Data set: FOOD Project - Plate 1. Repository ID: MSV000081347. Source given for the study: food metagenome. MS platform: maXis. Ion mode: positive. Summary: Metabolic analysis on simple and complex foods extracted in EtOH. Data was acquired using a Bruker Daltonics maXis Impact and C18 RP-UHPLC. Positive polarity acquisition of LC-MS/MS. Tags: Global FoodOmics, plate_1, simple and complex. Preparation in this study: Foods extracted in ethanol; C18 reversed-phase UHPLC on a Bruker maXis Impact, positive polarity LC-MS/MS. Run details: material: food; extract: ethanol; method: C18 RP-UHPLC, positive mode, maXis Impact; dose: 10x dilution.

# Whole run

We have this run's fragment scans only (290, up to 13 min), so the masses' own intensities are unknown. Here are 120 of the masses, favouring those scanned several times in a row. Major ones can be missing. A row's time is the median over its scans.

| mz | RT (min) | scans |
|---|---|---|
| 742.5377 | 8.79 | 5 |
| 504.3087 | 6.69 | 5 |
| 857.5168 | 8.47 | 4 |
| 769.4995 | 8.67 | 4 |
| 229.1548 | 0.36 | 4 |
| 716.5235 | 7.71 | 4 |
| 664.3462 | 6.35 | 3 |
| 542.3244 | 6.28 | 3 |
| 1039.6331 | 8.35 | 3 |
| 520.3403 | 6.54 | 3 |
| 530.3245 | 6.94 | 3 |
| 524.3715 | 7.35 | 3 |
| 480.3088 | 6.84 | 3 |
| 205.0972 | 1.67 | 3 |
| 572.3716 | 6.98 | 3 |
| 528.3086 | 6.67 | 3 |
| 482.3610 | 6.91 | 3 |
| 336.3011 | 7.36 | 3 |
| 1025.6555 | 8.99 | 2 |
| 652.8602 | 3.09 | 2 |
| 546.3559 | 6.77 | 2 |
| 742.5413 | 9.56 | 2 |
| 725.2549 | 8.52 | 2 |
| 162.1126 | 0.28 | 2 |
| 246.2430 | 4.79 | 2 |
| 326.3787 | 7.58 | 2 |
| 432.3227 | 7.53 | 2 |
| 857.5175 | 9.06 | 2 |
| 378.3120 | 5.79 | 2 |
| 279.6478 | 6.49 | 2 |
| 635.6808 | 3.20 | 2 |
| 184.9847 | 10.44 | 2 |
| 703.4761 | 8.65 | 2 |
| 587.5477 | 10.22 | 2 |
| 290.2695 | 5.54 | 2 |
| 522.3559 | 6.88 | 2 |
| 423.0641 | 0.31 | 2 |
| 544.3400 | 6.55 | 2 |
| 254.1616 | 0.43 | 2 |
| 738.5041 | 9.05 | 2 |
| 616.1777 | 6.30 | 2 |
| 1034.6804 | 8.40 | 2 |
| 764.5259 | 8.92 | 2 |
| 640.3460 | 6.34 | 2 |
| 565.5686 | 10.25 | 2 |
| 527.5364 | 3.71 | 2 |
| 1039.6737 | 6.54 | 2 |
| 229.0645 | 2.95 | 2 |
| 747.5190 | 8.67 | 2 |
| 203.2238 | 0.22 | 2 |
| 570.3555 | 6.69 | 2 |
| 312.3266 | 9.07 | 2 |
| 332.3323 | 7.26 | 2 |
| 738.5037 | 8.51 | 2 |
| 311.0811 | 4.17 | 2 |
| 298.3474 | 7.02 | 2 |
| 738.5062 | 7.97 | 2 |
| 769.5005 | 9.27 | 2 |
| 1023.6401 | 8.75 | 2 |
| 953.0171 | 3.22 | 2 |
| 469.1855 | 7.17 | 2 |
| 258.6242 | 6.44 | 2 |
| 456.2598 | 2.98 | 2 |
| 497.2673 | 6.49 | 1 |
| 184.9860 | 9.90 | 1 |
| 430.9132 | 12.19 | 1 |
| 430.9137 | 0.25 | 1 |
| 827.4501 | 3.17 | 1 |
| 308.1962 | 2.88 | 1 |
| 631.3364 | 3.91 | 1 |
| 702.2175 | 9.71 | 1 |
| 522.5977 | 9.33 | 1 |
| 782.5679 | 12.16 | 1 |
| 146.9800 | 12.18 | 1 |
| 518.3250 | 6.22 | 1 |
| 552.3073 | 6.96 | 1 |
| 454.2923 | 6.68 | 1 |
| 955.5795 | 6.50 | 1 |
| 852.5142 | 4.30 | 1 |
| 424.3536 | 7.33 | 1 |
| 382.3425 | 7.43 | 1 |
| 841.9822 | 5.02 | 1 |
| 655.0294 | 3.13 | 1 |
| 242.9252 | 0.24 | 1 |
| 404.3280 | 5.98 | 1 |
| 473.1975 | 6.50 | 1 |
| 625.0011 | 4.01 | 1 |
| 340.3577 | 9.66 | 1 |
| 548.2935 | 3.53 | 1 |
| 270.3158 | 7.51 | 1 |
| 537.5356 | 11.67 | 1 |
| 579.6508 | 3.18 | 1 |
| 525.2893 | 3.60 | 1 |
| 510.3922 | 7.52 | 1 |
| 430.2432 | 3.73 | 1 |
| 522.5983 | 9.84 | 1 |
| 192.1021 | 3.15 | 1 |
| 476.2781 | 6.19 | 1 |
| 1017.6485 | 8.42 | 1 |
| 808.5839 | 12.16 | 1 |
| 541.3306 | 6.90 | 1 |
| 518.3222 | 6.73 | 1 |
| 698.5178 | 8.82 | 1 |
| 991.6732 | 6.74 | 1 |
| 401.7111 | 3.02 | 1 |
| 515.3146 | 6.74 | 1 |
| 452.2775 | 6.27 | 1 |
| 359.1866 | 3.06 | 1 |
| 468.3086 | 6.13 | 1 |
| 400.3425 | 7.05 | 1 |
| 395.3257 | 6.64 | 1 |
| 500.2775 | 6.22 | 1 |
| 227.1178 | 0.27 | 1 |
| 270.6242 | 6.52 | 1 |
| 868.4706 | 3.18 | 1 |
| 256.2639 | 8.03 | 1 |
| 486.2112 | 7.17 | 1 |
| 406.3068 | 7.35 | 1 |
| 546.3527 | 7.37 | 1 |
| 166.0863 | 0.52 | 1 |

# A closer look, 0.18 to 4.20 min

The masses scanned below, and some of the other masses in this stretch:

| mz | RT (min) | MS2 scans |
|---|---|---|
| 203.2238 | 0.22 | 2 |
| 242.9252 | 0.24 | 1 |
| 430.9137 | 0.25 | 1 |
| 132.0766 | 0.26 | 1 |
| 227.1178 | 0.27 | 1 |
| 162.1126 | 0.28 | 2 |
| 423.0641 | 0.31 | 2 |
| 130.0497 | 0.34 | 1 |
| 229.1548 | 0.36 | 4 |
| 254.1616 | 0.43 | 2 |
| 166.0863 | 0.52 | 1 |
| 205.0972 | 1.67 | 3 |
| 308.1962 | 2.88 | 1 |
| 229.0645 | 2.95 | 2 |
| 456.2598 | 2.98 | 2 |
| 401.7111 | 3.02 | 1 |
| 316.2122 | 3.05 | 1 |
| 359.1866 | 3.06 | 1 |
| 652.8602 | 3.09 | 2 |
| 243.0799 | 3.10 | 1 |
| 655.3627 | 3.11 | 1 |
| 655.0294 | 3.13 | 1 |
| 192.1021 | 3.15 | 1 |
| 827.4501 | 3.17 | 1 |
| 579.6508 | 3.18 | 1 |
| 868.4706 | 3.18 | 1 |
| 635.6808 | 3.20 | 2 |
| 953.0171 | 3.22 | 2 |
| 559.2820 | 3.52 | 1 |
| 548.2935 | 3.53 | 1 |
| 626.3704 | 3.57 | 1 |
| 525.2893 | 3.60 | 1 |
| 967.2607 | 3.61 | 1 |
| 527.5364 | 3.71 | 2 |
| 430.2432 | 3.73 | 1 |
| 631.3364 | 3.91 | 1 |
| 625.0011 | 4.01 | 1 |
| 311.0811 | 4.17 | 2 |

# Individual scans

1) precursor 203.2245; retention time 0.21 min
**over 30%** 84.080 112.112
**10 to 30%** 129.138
Low-mass fragments fit 129.138 C7H17N2+. No formula scored well. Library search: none.

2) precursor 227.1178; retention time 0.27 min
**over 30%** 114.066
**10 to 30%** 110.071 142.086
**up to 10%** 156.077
No formula scored well. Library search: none.

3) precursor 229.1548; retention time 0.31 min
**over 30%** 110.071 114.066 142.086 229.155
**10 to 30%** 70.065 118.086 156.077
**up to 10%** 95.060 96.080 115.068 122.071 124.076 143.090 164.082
[M]+ of C11H21N2O3, probably Tmap, CC(C(=O)N1CCCC1C(=O)[O-])[N+](C)(C)C.

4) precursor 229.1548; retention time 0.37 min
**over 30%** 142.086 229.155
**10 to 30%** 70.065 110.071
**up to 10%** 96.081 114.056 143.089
[M]+ of C11H21N2O3; best candidate, uncertain: Tmap, CC(C(=O)N1CCCC1C(=O)[O-])[N+](C)(C)C. (p = 0.68).
Chance of each structure:
- Tmap, CC(C(=O)N1CCCC1C(=O)[O-])[N+](C)(C)C as [M]+, p=0.68
- C[N+](C)(C)CCC(=O)N1CCCC1C(=O)O as [M]+ (in silico), p=0.03
- other, p=0.29
Assigned peaks:
- 229.155 = precursor
- 142.086 = C7H12NO2+ (loss of C4H9NO)
- 96.081 = C6H10N+
- 70.065 = C4H8N+

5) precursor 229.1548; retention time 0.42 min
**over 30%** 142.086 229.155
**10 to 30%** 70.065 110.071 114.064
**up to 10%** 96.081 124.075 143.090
[M]+ of C11H21N2O3, probably Tmap, CC(C(=O)N1CCCC1C(=O)[O-])[N+](C)(C)C. (p = 0.76).
Chance of each structure for C11H20N2O3 [M]+:
- Tmap, CC(C(=O)N1CCCC1C(=O)[O-])[N+](C)(C)C, p=0.76
- other, p=0.24
Assigned peaks:
- 229.155 = precursor
- 142.086 = C7H12NO2+ (loss of C4H9NO)
- 124.075 = C7H10NO+
- 96.081 = C6H10N+
- 70.065 = C4H8N+ pyrrolinium (proline/pyrrolidine immonium)

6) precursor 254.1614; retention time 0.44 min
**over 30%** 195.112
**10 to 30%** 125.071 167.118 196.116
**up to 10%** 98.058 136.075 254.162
Tentatively Verpacamide A, NC(N)=NCCCC1NC(=O)C2CCCN2C1=O or a related isomer (C11H19N5O2, [M+H]+). (p = 0.67). Likely class: Carboxylic acids and derivatives.
Assigned peaks:
- 254.162 = precursor
- 195.112 = C10H15N2O2+ (loss of CH5N3)
- 167.118 = C9H15N2O+ (loss of C2H5N3O)
- 136.075 = C8H10NO+
- 125.071 = C6H9N2O+

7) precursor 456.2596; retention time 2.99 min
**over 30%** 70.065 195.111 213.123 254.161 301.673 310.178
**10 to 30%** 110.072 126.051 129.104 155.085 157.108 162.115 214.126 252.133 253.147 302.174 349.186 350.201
Low-mass fragments fit 157.108 C6H13N4O+, 155.085 C12H11+, 70.065 C4H8N+. Often a marker: 70.065 (proline immonium); isomers are possible. No formula scored well. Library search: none.

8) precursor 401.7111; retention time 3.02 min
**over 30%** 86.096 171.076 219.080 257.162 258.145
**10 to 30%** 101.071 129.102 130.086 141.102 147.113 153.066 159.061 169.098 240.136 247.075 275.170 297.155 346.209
Low-mass fragments fit 171.076 C7H11N2O3+, 153.066 C7H9N2O2+, 147.113 C6H15N2O2+, 141.102 C7H13N2O+, 130.086 C6H12NO2+, 129.102 C6H13N2O+, 101.071 C4H9N2O+, 86.096 C5H12N+. Often a marker: 86.096 (leucine or isoleucine immonium); isomers are possible. No formula scored well. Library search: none.

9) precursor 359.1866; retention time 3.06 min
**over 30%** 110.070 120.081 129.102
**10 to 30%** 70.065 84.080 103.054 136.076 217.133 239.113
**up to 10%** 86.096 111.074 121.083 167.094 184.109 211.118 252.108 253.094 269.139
Low-mass fragments fit 136.076 C8H10NO+, 129.102 C6H13N2O+, 120.081 C8H10N+, 103.054 C8H7+, 86.096 C5H12N+, 84.080 C5H10N+, 70.065 C4H8N+. Often a marker: 136.076 (tyrosine immonium), 120.081 (phenylalanine immonium), 84.080 (lysine or pipecolate immonium); isomers are possible. No formula scored well. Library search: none.

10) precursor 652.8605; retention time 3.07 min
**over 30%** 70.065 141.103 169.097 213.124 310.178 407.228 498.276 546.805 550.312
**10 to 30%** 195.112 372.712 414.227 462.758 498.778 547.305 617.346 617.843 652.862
Low-mass fragments fit 169.097 C8H13N2O2+, 141.103 C7H13N2O+, 70.065 C4H8N+. Often a marker: 70.065 (proline immonium); isomers are possible. No formula scored well. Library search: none.

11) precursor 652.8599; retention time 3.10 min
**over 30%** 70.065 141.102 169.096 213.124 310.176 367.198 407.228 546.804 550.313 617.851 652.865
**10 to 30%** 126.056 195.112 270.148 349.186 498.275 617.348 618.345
Low-mass fragments fit 141.102 C7H13N2O+, 70.065 C4H8N+. Often a marker: 70.065 (proline immonium); isomers are possible. No formula scored well. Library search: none.

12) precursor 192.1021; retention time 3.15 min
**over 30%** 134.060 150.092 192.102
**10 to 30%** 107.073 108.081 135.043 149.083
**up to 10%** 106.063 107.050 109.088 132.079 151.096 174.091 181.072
The ion is C11H14NO2+. (p = 1.00). Likely class: Pyridines and derivatives.
Assigned peaks:
- 192.102 = precursor
- 174.091 = C11H12NO+ (loss of H2O)
- 150.092 = C9H12NO+ (loss of C2H2O)
- 149.083 = C9H11NO+•
- 135.043 = C8H7O2+ (loss of C3H7N)
- 134.060 = C8H8NO+ (loss of C3H6O)
- 108.081 = C7H10N+ (loss of C4H4O2)
- 107.073 = C7H9N+•

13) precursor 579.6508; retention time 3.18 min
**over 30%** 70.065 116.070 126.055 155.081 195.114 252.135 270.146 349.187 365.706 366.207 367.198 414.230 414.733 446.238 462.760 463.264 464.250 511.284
Low-mass fragments fit 155.081 C7H11N2O2+, 116.070 C5H10NO2+, 70.065 C4H8N+. Often a marker: 70.065 (proline immonium); isomers are possible. No formula scored well. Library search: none.

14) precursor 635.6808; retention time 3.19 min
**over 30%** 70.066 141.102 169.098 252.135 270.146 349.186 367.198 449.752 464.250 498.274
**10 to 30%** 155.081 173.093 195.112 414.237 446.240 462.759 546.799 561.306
Low-mass fragments fit 155.081 C7H11N2O2+, 141.102 C7H13N2O+. No formula scored well. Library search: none.

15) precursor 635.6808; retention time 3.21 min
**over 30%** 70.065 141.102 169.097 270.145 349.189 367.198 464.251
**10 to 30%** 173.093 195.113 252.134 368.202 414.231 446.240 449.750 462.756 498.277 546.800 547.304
Low-mass fragments fit 169.097 C8H13N2O2+, 141.102 C7H13N2O+, 70.065 C4H8N+. Often a marker: 70.065 (proline immonium); isomers are possible. No formula scored well. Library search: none.

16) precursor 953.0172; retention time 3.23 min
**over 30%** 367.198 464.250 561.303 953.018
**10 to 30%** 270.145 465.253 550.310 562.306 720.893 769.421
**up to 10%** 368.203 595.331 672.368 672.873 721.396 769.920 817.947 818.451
No formula scored well. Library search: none.

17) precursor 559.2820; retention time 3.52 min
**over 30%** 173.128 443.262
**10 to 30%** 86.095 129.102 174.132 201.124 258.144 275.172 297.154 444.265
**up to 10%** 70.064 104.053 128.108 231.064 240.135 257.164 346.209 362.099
Low-mass fragments fit 173.128 C8H17N2O2+, 129.102 C6H13N2O+, 70.064 C4H8N+. No formula scored well. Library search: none.

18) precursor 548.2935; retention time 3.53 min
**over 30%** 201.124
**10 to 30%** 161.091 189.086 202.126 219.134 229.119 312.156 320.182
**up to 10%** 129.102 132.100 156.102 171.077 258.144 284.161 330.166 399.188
Likely formula C23H41N5O10 ([M+H]+, ion C23H42N5O10+). (p = 0.99).
Assigned peaks:
- 399.188 = C17H27N4O7+
- 330.166 = C14H24N3O6+
- 320.182 = C13H26N3O6+
- 312.156 = C16H24O6+•
- 284.161 = C13H22N3O4+
- 258.144 = C11H20N3O4+
- 229.119 = C10H17N2O4+
- 219.134 = C9H19N2O4+
- 201.124 = C9H17N2O3+
- 189.086 = C7H13N2O4+
- 161.091 = C6H13N2O3+
- 156.102 = C8H14NO2+
- 129.102 = C6H13N2O+

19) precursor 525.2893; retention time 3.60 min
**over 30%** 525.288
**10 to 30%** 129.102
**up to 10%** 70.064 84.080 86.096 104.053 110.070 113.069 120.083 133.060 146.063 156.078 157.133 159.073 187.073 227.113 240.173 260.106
Low-mass fragments fit 129.102 C6H13N2O+, 86.096 C5H12N+. Often a marker: 86.096 (leucine or isoleucine immonium); isomers are possible. No formula scored well. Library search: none.

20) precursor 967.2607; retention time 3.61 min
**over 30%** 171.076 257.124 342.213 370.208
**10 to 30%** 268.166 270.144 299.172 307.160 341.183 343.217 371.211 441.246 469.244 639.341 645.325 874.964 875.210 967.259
Low-mass fragments fit 171.076 C7H11N2O3+. No formula scored well. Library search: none.

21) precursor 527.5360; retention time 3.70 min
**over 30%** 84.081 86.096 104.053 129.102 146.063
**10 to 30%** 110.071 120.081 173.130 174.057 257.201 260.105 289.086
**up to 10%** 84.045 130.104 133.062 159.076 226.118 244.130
Low-mass fragments fit 159.076 C6H11N2O3+, 129.102 C6H13N2O+, 120.081 C8H10N+, 110.071 C5H8N3+, 86.096 C5H12N+, 84.081 C5H10N+. Often a marker: 120.081 (phenylalanine immonium), 110.071 (histidine immonium), 86.096 (leucine or isoleucine immonium); isomers are possible. No formula scored well. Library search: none.

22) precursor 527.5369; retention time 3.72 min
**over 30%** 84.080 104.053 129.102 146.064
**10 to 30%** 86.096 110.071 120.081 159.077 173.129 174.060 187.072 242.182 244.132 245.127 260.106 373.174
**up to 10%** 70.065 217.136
Low-mass fragments fit 129.102 C6H13N2O+, 120.081 C8H10N+, 110.071 C5H8N3+, 86.096 C5H12N+, 84.080 C5H10N+, 70.065 C4H8N+. Often a marker: 86.096 (leucine or isoleucine immonium), 84.080 (lysine or pipecolate immonium); isomers are possible. No formula scored well. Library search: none.

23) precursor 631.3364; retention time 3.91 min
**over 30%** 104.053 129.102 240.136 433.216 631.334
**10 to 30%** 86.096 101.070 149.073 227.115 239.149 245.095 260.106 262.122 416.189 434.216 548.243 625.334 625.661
Low-mass fragments fit 129.102 C6H13N2O+, 101.070 C4H9N2O+, 86.096 C5H12N+. Often a marker: 86.096 (leucine or isoleucine immonium); isomers are possible. No formula scored well. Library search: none.

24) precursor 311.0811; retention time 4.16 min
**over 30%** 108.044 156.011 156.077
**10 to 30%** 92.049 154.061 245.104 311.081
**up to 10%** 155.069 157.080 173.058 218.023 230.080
[M+H]+ of C12H14N4O4S, probably Sulfadimethoxine, COc1cc(NS(=O)(=O)c2ccc(N)cc2)nc(OC)n1. (p = 0.79). Likely class: Benzene and substituted derivatives.
Chance of each structure for C12H14N4O4S [M+H]+:
- Sulfadimethoxine, COc1cc(NS(=O)(=O)c2ccc(N)cc2)nc(OC)n1, p=0.79
- sulphamoprine, COc1cc(OC)nc(NS(=O)(=O)c2ccc(N)cc2)n1, p=0.09
- Sulfadoxine, COc1ncnc(NS(=O)(=O)c2ccc(N)cc2)c1OC, p=0.05
- other, p=0.07
Assigned peaks:
- 311.081 = precursor
- 245.104 = C12H13N4O2+ (loss of H2O2S)
- 218.023 = C6H8N3O4S+ (piece *S(=O)(=O)Nc1cc(OC)nc(OC)n1)
- 156.077 = C6H10N3O2+ (piece *Nc1cc(OC)nc(OC)n1)
- 156.011 = C6H6NO2S+ (piece *S(=O)(=O)c1ccc(N)cc1)
- 154.061 = C6H8N3O2+ (piece *Nc1cc(OC)nc(OC)n1)
- 108.044 = C6H6NO+
- 92.049 = C6H6N+ (piece *c1ccc(N)cc1)

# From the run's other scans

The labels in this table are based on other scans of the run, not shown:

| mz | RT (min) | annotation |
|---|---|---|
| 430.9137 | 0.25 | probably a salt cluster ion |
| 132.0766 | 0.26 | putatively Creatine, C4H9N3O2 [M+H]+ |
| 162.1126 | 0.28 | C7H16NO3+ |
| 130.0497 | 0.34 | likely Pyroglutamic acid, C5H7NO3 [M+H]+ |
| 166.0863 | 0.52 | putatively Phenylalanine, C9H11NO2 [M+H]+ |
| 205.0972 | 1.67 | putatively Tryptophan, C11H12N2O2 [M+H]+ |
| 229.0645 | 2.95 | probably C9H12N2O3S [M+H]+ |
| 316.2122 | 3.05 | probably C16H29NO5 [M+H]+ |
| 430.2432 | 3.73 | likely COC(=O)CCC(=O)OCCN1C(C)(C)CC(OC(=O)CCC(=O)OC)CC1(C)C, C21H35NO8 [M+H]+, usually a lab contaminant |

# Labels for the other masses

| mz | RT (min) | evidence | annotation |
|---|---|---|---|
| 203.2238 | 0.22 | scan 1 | unassigned |
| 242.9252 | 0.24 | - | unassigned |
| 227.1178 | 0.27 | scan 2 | unassigned |
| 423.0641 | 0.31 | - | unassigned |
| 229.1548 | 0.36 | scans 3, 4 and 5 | likely Tmap, C11H21N2O3 [M]+ |
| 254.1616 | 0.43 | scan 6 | tentatively Verpacamide A or an isomer, C11H19N5O2 [M+H]+ |
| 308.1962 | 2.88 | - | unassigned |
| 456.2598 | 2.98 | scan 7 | unassigned |
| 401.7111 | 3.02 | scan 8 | unassigned |
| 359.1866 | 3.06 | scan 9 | unassigned |
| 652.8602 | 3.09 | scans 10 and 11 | unassigned |
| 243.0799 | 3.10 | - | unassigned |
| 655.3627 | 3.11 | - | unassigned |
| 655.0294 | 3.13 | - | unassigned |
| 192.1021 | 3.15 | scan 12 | C11H14NO2+ |
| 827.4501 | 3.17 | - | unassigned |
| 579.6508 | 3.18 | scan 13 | unassigned |
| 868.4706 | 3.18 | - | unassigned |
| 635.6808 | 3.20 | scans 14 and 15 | unassigned |
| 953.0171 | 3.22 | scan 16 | unassigned |
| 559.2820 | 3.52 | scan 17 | unassigned |
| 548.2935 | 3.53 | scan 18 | probably C23H41N5O10 [M+H]+ |
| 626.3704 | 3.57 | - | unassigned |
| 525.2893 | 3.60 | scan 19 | unassigned |
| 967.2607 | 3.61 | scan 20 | unassigned |
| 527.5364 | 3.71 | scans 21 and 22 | unassigned |
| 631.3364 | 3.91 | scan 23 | unassigned |
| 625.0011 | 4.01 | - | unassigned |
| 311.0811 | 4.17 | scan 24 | likely Sulfadimethoxine, C12H14N4O4S [M+H]+, often an added standard |